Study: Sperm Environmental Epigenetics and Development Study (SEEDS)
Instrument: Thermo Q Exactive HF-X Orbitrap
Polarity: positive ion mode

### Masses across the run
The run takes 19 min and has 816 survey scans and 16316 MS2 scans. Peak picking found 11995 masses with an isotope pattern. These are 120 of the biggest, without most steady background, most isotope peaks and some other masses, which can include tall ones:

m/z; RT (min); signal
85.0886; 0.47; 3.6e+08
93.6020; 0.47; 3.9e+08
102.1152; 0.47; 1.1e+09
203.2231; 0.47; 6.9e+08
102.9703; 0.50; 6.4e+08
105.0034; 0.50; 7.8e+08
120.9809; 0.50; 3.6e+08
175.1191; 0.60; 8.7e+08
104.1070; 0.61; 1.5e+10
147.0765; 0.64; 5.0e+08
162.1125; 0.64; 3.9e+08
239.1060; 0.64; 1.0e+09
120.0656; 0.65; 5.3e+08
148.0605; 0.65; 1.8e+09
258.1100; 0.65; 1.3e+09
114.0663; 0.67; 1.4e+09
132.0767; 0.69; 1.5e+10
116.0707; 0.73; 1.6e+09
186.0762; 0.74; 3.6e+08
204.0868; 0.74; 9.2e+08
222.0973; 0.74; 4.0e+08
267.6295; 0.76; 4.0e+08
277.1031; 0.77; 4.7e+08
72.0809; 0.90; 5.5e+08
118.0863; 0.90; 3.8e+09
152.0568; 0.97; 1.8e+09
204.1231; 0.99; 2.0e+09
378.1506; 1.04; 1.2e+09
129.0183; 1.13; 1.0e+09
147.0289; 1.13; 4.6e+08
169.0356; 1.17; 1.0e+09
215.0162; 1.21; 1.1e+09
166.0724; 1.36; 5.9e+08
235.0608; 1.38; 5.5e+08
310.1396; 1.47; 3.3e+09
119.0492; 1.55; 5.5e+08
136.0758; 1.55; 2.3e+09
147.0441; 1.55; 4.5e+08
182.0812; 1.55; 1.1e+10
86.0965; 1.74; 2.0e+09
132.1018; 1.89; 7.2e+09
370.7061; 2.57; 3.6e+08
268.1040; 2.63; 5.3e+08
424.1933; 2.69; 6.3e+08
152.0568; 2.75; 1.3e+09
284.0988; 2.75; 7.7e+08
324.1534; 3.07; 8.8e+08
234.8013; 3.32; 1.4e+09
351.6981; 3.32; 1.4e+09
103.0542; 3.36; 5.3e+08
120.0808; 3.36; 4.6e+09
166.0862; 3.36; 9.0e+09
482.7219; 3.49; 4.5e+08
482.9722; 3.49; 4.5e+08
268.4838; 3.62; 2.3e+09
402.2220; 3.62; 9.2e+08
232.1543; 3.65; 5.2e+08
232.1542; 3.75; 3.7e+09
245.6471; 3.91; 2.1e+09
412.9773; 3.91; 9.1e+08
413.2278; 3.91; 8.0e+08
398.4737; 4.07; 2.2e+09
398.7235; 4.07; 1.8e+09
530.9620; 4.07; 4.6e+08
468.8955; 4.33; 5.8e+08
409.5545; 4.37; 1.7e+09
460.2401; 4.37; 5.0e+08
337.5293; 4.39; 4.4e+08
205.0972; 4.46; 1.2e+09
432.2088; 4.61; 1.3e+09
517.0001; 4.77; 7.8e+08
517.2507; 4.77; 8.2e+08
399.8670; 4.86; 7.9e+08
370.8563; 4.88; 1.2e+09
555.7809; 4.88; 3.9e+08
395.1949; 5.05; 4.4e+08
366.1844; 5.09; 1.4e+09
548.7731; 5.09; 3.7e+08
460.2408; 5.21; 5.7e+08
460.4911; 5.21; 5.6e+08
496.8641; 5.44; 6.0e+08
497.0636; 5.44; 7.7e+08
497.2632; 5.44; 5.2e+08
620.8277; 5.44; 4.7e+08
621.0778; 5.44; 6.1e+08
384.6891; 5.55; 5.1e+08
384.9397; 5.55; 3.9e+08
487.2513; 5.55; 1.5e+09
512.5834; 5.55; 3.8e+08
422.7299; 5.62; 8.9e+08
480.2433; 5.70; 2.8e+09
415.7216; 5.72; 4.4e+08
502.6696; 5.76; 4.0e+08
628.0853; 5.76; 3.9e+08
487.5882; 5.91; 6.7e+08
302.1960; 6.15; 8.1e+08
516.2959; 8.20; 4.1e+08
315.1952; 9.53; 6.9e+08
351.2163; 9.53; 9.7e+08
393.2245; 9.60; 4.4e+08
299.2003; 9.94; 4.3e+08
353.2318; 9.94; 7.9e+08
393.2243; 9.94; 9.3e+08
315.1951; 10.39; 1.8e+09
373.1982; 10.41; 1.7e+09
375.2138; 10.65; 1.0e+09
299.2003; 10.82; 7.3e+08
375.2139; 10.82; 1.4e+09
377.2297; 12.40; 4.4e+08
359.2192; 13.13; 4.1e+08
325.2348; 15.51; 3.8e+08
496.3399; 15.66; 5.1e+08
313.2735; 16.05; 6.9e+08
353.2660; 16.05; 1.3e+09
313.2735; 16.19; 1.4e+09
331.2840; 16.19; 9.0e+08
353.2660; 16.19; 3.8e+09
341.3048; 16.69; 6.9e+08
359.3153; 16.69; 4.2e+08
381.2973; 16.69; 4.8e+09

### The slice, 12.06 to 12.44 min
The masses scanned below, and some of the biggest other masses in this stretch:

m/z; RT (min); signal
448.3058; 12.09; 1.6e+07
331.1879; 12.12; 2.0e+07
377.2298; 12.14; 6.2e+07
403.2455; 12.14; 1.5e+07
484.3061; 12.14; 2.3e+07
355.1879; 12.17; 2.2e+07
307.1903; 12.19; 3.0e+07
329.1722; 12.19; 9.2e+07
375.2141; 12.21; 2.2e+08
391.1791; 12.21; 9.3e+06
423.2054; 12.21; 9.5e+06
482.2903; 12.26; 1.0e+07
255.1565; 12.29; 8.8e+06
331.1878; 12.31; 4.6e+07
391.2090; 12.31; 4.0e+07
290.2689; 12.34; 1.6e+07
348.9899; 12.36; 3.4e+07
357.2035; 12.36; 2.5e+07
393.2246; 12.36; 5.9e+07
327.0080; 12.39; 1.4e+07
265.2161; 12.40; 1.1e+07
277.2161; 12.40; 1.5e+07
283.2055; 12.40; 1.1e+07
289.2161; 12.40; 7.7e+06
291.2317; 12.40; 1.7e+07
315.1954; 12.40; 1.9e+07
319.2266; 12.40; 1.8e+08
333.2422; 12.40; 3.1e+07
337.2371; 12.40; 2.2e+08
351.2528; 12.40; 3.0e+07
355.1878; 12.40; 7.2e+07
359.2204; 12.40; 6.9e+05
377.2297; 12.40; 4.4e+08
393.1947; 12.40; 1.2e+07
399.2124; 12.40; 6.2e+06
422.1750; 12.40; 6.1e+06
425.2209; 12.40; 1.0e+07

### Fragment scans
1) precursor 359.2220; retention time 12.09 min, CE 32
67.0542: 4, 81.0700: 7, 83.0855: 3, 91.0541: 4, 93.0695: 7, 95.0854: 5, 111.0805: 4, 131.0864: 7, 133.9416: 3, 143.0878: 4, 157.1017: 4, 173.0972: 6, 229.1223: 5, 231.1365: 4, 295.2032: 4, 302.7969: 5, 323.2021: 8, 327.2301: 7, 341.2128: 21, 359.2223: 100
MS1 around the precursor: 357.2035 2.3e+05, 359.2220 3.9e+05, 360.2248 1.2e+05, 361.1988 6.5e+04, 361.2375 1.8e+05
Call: Ion formula C22H31O4+; adduct and structure open.
Peak assignments: 67.0542 C5H7+; 81.0700 C6H9+; 83.0855 C6H11+; 91.0541 C7H7+; 93.0695 C7H9+; 95.0854 C7H11+; 111.0805 C7H11O+; 131.0864 C10H11+; 157.1017 C12H13+; 173.0972 C12H13O+; 229.1223 C15H17O2+; 359.2223 precursor

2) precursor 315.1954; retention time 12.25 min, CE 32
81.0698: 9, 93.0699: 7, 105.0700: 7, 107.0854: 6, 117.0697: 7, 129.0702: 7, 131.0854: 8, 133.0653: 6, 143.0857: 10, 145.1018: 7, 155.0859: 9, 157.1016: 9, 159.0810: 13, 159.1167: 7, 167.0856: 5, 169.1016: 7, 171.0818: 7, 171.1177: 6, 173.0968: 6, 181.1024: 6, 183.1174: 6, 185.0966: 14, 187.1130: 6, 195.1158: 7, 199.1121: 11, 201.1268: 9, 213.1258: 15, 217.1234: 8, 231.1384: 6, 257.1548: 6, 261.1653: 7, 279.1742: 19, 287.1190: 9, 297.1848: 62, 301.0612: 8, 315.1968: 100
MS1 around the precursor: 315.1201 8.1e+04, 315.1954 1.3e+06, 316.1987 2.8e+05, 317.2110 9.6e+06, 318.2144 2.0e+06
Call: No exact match. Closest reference: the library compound, CCCCC=CC=CC1=C(C=CCCCCC(=O)O)CCC1=O ([M+H]+ 317.2111), shifted by -2.0157 (-H2). (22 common, 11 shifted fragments) Likely C20H26O3, observed as [M+H]+. Treat the relationship as a lead only.
Peak assignments: 81.0698 C6H9+; 93.0699 C7H9+; 105.0700 C8H9+; 107.0854 C8H11+; 117.0697 C9H9+; 129.0702 C10H9+; 131.0854 C10H11+; 133.0653 C9H9O+; 143.0857 C11H11+; 145.1018 C11H13+; 155.0859 C12H11+; 157.1016 C12H13+; 159.0810 C11H11O+; 167.0856 C13H11+; 169.1016 C13H13+; 171.1177 C13H15+; 173.0968 C12H13O+; 183.1174 C14H15+; 185.0966 C13H13O+; 199.1121 C14H15O+; 201.1268 C14H17O+; 279.1742 C20H23O+; 297.1848 C20H25O2+; 315.1968 precursor

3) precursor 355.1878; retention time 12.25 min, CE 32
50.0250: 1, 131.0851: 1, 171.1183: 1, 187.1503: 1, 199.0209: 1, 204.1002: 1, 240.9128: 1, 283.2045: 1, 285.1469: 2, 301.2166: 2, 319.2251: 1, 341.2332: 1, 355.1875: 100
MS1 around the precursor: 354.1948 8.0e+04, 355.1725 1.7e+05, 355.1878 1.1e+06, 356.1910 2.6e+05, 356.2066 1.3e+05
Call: Tentative composition C20H28NaO4+.

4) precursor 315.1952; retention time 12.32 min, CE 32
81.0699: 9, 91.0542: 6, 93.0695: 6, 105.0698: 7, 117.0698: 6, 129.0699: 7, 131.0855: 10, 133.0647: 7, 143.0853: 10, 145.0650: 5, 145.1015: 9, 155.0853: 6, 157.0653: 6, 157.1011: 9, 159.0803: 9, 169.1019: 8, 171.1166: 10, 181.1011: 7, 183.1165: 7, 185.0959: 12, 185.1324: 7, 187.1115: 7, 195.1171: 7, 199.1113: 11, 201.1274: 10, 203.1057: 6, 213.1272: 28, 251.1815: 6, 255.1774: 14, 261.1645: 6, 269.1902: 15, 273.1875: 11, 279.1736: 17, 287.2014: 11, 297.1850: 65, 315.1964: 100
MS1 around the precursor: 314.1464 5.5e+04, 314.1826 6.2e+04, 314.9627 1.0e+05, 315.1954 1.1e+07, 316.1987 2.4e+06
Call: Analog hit: Prostaglandin E2 | CCCCCC(O)C=CC1C(O)CC(=O)C1CC=CCCCC(=O)O | [M+H-2H2O]+ | delta -2.0157 | -H2. (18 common, 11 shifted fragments) That gives C20H27O3+. Treat the relationship as a lead only.
Peak assignments: 81.0699 C6H9+; 91.0542 C7H7+; 93.0695 C7H9+; 105.0698 C8H9+; 117.0698 C9H9+; 129.0699 C10H9+; 131.0855 C10H11+; 133.0647 C9H9O+; 143.0853 C11H11+; 145.0650 C10H9O+; 145.1015 C11H13+; 155.0853 C12H11+; 157.0653 C11H9O+; 157.1011 C12H13+; 159.0803 C11H11O+; 169.1019 C13H13+; 181.1011 C14H13+; 183.1165 C14H15+; 185.0959 C13H13O+; 185.1324 C14H17+; 187.1115 C13H15O+; 199.1113 C14H15O+; 201.1274 C14H17O+; 213.1272 C15H17O+; 269.1902 C19H25O+; 279.1736 C20H23O+; 297.1850 C20H25O2+; 315.1964 precursor

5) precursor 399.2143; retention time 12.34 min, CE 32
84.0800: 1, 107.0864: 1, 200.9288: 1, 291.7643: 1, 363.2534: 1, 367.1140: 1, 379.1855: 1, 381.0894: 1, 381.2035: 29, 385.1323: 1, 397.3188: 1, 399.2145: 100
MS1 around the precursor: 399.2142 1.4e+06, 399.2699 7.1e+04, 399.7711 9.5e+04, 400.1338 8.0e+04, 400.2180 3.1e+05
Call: Tentative composition C22H32NaO5+.
Peak assignments: 381.2035 C22H30NaO4+; 399.2145 precursor
Structure candidates for C22H32O5 [M+Na]+, most likely first: CCC=CCC=CCC1C(=O)CC(O)C1C=CC(O)CC=CCCC(=O)O: 0.11; 4-D4t-NeuroP, CCC=CCC=CCC=CCC1C(=O)CC(O)C1C=CC(O)CCC(=O)O: 0.09; CCC=CCC1C(=O)CC(O)C1C=CC(O)CC=CCC=CCCC(=O)O: 0.05; CCC=CCC1C(O)CC(=O)C1C=CC(O)CC=CCC=CCCC(=O)O: 0.04; something else: 0.71

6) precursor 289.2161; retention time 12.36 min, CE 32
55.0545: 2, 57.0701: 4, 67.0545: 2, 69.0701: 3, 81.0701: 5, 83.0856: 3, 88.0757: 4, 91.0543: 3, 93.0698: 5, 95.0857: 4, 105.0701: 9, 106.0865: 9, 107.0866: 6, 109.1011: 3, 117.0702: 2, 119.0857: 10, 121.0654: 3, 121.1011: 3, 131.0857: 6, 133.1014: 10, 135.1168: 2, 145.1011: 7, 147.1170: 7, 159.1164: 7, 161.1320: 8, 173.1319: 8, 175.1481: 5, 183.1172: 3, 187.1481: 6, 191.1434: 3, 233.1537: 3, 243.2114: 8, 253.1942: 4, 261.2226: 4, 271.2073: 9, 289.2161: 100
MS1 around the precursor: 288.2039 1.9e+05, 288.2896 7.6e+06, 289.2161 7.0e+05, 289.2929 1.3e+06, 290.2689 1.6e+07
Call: Ion formula C19H29O2+; adduct and structure open.
Peak assignments: 55.0545 C4H7+; 57.0701 C4H9+; 67.0545 C5H7+; 69.0701 C5H9+; 81.0701 C6H9+; 83.0856 C6H11+; 91.0543 C7H7+; 93.0698 C7H9+; 95.0857 C7H11+; 105.0701 C8H9+; 107.0866 C8H11+; 109.1011 C8H13+; 117.0702 C9H9+; 119.0857 C9H11+; 121.0654 C8H9O+; 121.1011 C9H13+; 131.0857 C10H11+; 133.1014 C10H13+; 135.1168 C10H15+; 145.1011 C11H13+; 147.1170 C11H15+; 159.1164 C12H15+; 161.1320 C12H17+; 173.1319 C13H17+; 175.1481 C13H19+; 187.1481 C14H19+; 191.1434 C13H19O+; 233.1537 C15H21O2+; 243.2114 C18H27+; 289.2161 precursor

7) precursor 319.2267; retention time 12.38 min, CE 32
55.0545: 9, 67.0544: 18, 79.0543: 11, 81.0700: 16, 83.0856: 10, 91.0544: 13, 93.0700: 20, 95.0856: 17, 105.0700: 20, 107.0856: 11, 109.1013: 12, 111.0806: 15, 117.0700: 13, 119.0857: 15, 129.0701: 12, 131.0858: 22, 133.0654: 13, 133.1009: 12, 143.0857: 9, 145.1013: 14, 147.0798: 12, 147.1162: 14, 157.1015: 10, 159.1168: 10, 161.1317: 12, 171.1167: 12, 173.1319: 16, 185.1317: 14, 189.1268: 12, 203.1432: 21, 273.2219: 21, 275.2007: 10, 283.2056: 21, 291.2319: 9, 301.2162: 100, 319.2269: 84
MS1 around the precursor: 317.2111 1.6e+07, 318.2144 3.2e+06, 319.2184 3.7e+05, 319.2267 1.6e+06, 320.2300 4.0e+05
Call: Ion formula C20H31O3+; adduct and structure open.
Peak assignments: 55.0545 C4H7+; 67.0544 C5H7+; 79.0543 C6H7+; 81.0700 C6H9+; 83.0856 C6H11+; 91.0544 C7H7+; 93.0700 C7H9+; 95.0856 C7H11+; 105.0700 C8H9+; 107.0856 C8H11+; 109.1013 C8H13+; 111.0806 C7H11O+; 117.0700 C9H9+; 119.0857 C9H11+; 129.0701 C10H9+; 131.0858 C10H11+; 133.0654 C9H9O+; 133.1009 C10H13+; 143.0857 C11H11+; 145.1013 C11H13+; 147.0798 C10H11O+; 147.1162 C11H15+; 157.1015 C12H13+; 159.1168 C12H15+; 161.1317 C12H17+; 171.1167 C13H15+; 173.1319 C13H17+; 185.1317 C14H17+; 189.1268 C13H17O+; 203.1432 C14H19O+; 273.2219 C19H29O+; 275.2007 C18H27O2+; 283.2056 C20H27O+; 291.2319 C19H31O2+; 301.2162 C20H29O2+; 319.2269 precursor

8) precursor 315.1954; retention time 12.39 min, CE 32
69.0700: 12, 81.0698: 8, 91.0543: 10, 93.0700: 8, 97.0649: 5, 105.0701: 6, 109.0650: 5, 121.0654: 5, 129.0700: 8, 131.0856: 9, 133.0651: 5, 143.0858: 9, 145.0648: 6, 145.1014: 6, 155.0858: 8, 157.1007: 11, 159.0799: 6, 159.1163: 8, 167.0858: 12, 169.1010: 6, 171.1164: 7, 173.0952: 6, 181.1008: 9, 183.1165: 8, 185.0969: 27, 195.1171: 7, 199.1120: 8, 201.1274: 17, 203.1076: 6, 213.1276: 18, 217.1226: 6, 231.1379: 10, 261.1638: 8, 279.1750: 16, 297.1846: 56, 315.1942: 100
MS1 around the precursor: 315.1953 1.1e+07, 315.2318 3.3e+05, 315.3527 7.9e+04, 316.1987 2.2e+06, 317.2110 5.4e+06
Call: Level 3: related to the [M+H-H2O]+ ion of prostaglandin J2, CCCCCC(O)C=CC1=C(C=CCCCCC(=O)O)CCC1=O, with -H2 (-2.0157 Da). (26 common, 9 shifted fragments) That gives C20H27O3+. The formula is firmer than the structure.
Peak assignments: 69.0700 C5H9+; 81.0698 C6H9+; 91.0543 C7H7+; 93.0700 C7H9+; 105.0701 C8H9+; 121.0654 C8H9O+; 129.0700 C10H9+; 131.0856 C10H11+; 133.0651 C9H9O+; 143.0858 C11H11+; 145.0648 C10H9O+; 145.1014 C11H13+; 155.0858 C12H11+; 157.1007 C12H13+; 159.0799 C11H11O+; 167.0858 C13H11+; 169.1010 C13H13+; 171.1164 C13H15+; 173.0952 C12H13O+; 181.1008 C14H13+; 183.1165 C14H15+; 185.0969 C13H13O+; 195.1171 C15H15+; 199.1120 C14H15O+; 201.1274 C14H17O+; 203.1076 C13H15O2+; 213.1276 C15H17O+; 279.1750 C20H23O+; 297.1846 C20H25O2+; 315.1942 precursor

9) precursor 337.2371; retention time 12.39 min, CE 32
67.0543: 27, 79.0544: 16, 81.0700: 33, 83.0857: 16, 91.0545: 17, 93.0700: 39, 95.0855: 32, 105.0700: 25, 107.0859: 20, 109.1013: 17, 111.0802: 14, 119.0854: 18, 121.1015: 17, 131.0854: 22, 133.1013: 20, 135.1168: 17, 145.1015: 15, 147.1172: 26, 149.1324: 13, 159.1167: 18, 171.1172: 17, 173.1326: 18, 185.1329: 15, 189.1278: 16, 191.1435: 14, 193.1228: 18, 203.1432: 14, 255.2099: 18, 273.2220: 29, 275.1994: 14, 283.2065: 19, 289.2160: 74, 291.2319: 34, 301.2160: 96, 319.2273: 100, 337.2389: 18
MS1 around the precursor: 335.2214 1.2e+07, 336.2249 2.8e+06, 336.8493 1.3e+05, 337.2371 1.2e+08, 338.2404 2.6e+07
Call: Ion formula C20H33O4+; adduct and structure open.
Peak assignments: 67.0543 C5H7+; 79.0544 C6H7+; 81.0700 C6H9+; 83.0857 C6H11+; 91.0545 C7H7+; 93.0700 C7H9+; 95.0855 C7H11+; 105.0700 C8H9+; 107.0859 C8H11+; 109.1013 C8H13+; 111.0802 C7H11O+; 119.0854 C9H11+; 121.1015 C9H13+; 131.0854 C10H11+; 133.1013 C10H13+; 135.1168 C10H15+; 145.1015 C11H13+; 147.1172 C11H15+; 149.1324 C11H17+; 159.1167 C12H15+; 171.1172 C13H15+; 173.1326 C13H17+; 185.1329 C14H17+; 189.1278 C13H17O+; 191.1435 C13H19O+; 193.1228 C12H17O2+; 203.1432 C14H19O+; 273.2220 C19H29O+; 283.2065 C20H27O+; 289.2160 C19H29O2+; 291.2319 C19H31O2+; 301.2160 C20H29O2+; 319.2273 C20H31O3+; 337.2389 precursor

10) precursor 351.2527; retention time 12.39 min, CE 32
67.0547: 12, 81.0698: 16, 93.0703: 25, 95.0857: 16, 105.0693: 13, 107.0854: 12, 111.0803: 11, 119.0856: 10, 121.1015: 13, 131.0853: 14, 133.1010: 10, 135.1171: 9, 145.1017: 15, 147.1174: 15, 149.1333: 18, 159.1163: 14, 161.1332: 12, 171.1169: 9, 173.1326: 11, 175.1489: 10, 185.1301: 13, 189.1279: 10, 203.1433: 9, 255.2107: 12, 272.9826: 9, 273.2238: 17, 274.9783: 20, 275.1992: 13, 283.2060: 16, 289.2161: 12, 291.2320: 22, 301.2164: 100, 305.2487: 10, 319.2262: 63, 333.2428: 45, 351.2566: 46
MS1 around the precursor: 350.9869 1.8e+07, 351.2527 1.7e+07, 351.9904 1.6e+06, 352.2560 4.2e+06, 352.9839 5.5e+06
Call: Ion formula C21H35O4+; adduct and structure open.
Peak assignments: 67.0547 C5H7+; 81.0698 C6H9+; 93.0703 C7H9+; 95.0857 C7H11+; 105.0693 C8H9+; 107.0854 C8H11+; 111.0803 C7H11O+; 119.0856 C9H11+; 121.1015 C9H13+; 131.0853 C10H11+; 133.1010 C10H13+; 135.1171 C10H15+; 145.1017 C11H13+; 147.1174 C11H15+; 149.1333 C11H17+; 159.1163 C12H15+; 161.1332 C12H17+; 171.1169 C13H15+; 173.1326 C13H17+; 175.1489 C13H19+; 189.1279 C13H17O+; 203.1433 C14H19O+; 255.2107 C19H27+; 283.2060 C20H27O+; 289.2161 C19H29O2+; 291.2320 C19H31O2+; 301.2164 C20H29O2+; 305.2487 C20H33O2+; 319.2262 C20H31O3+; 333.2428 C21H33O3+; 351.2566 precursor

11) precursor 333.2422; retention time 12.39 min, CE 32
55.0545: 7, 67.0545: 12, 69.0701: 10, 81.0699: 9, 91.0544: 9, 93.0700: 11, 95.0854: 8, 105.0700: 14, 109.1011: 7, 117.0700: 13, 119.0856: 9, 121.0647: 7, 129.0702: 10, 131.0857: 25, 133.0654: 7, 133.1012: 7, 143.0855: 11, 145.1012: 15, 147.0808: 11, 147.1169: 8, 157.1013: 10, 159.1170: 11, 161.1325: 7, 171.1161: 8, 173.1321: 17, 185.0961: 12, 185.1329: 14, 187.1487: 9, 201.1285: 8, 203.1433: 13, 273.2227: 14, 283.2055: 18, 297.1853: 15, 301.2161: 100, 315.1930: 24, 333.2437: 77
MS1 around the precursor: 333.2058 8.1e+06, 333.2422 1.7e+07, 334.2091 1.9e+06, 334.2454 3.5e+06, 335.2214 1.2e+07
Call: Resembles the [M+H-H2O]+ spectrum of Prostaglandin A1 (CCCCCC(O)C=CC1C=CC(=O)C1CCCCCCC(=O)O, m/z 319.2268); the precursor differs by +CH2. 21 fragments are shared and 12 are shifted. Ion formula C21H33O3+. Most simply one more CH2 (methylated form or homolog), position undetermined. The link is tentative.
Peak assignments: 55.0545 C4H7+; 67.0545 C5H7+; 69.0701 C5H9+; 81.0699 C6H9+; 91.0544 C7H7+; 93.0700 C7H9+; 95.0854 C7H11+; 105.0700 C8H9+; 109.1011 C8H13+; 117.0700 C9H9+; 119.0856 C9H11+; 121.0647 C8H9O+; 129.0702 C10H9+; 131.0857 C10H11+; 133.0654 C9H9O+; 133.1012 C10H13+; 143.0855 C11H11+; 145.1012 C11H13+; 147.0808 C10H11O+; 147.1169 C11H15+; 157.1013 C12H13+; 159.1170 C12H15+; 161.1325 C12H17+; 171.1161 C13H15+; 173.1321 C13H17+; 185.1329 C14H17+; 187.1487 C14H19+; 201.1285 C14H17O+; 203.1433 C14H19O+; 283.2055 C20H27O+; 301.2161 C20H29O2+; 333.2437 precursor

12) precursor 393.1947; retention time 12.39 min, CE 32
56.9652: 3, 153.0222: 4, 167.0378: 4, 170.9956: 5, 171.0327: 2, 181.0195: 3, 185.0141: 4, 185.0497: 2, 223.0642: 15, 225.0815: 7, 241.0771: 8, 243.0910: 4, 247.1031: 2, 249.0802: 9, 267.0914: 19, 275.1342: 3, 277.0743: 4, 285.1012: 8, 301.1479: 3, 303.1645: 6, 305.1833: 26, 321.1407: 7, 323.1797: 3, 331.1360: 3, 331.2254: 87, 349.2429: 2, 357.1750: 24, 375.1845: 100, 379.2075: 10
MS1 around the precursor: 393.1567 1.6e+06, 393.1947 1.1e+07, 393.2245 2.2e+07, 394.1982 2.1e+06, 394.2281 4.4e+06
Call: Mass differences fit H2O to 375.1845. No formula scored well. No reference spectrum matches. The spectrum may be mixed.

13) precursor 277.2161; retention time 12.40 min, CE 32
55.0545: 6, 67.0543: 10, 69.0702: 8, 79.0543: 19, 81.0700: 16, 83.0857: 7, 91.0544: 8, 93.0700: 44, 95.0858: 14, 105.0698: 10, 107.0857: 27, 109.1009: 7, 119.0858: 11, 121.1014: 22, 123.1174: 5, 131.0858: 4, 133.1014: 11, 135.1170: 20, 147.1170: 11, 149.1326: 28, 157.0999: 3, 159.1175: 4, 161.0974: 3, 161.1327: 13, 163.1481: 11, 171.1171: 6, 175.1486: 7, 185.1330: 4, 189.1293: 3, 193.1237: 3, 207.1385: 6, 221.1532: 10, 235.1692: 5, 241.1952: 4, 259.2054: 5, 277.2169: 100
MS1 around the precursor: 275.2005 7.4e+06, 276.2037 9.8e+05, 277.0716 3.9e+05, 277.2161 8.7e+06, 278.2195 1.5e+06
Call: Ion formula C18H29O2+; adduct and structure open.
Peak assignments: 55.0545 C4H7+; 67.0543 C5H7+; 69.0702 C5H9+; 79.0543 C6H7+; 81.0700 C6H9+; 83.0857 C6H11+; 91.0544 C7H7+; 93.0700 C7H9+; 95.0858 C7H11+; 105.0698 C8H9+; 107.0857 C8H11+; 109.1009 C8H13+; 119.0858 C9H11+; 121.1014 C9H13+; 123.1174 C9H15+; 131.0858 C10H11+; 133.1014 C10H13+; 135.1170 C10H15+; 147.1170 C11H15+; 149.1326 C11H17+; 159.1175 C12H15+; 161.1327 C12H17+; 163.1481 C12H19+; 175.1486 C13H19+; 207.1385 C13H19O2+; 221.1532 C14H21O2+; 235.1692 C15H23O2+; 241.1952 C18H25+; 259.2054 C18H27O+; 277.2169 precursor

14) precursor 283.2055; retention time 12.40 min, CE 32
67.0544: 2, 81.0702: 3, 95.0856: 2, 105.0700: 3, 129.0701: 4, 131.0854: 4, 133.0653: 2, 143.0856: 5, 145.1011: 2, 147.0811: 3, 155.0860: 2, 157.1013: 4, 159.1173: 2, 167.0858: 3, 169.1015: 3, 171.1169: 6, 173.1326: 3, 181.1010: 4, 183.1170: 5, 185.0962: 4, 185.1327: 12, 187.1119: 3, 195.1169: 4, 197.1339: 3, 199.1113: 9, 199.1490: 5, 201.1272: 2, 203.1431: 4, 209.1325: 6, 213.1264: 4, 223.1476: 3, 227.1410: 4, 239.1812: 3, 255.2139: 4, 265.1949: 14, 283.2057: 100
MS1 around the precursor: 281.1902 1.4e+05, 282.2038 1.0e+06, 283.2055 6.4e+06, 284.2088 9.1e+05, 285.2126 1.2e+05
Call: Ion formula C20H27O+; adduct and structure open. Possibly formed in the source.
Peak assignments: 67.0544 C5H7+; 81.0702 C6H9+; 95.0856 C7H11+; 105.0700 C8H9+; 129.0701 C10H9+; 131.0854 C10H11+; 133.0653 C9H9O+; 143.0856 C11H11+; 145.1011 C11H13+; 147.0811 C10H11O+; 155.0860 C12H11+; 157.1013 C12H13+; 159.1173 C12H15+; 167.0858 C13H11+; 169.1015 C13H13+; 171.1169 C13H15+; 173.1326 C13H17+; 181.1010 C14H13+; 183.1170 C14H15+; 185.0962 C13H13O+; 185.1327 C14H17+; 187.1119 C13H15O+; 195.1169 C15H15+; 199.1113 C14H15O+; 199.1490 C15H19+; 201.1272 C14H17O+; 203.1431 C14H19O+; 209.1325 C16H17+; 223.1476 C17H19+; 265.1949 C20H25+; 283.2057 precursor

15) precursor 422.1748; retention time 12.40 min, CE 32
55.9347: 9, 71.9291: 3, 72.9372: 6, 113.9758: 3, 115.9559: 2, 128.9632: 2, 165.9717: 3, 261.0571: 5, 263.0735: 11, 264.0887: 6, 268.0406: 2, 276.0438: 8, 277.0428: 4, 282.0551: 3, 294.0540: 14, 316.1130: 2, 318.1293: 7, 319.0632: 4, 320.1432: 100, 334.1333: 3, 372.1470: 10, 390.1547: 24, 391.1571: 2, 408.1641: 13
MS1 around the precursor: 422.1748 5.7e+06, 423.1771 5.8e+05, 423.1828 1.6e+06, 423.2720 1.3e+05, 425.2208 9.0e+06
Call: Reads as iron adduct ion (FeC16H35N4O3Cl+).

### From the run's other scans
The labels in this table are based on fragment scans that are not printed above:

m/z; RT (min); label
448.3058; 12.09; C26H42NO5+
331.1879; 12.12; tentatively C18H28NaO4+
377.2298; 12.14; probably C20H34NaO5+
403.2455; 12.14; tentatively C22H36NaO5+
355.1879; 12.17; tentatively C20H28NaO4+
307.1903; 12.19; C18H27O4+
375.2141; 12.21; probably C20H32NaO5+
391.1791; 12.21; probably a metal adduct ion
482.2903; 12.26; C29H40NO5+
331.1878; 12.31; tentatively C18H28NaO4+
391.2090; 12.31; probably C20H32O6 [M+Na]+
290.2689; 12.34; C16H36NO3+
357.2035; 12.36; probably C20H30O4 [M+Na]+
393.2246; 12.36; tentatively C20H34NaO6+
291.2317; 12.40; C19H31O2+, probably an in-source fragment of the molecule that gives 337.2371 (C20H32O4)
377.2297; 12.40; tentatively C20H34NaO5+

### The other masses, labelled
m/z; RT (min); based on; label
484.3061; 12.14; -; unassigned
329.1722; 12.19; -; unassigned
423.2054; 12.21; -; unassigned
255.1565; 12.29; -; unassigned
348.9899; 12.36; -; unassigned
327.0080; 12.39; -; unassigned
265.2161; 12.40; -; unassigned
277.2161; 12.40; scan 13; C18H29O2+
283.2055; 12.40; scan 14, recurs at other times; C20H27O+ (perhaps background, or a peak's tail)
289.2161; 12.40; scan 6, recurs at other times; C19H29O2+ (perhaps background, or a peak's tail)
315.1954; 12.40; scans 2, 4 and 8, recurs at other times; probably C20H26O3 [M+H]+ (perhaps background, or a peak's tail)
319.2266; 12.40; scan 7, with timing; probably [M+H-H2O]+ of the molecule that gives 337.2371 (C20H32O4)
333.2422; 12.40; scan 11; C21H33O3+
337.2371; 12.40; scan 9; C20H33O4+, which with 319.2266 and 291.2317 fits [M+H]+ of C20H32O4
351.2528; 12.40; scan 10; C21H35O4+
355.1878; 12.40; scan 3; tentatively C20H28NaO4+
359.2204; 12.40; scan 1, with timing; C22H31O4+, though it may just be [M+Na]+ of the molecule that gives 337.2371 (C20H32O4)
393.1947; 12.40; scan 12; unassigned
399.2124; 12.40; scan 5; tentatively C22H32NaO5+
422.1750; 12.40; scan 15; probably an iron adduct ion
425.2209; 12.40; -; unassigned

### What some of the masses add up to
- At 12.40 min, 3 masses probably come from one molecule, C20H32O4: 337.2371 [M+H]+, 319.2266 [M+H-H2O]+ and 291.2317 fragment.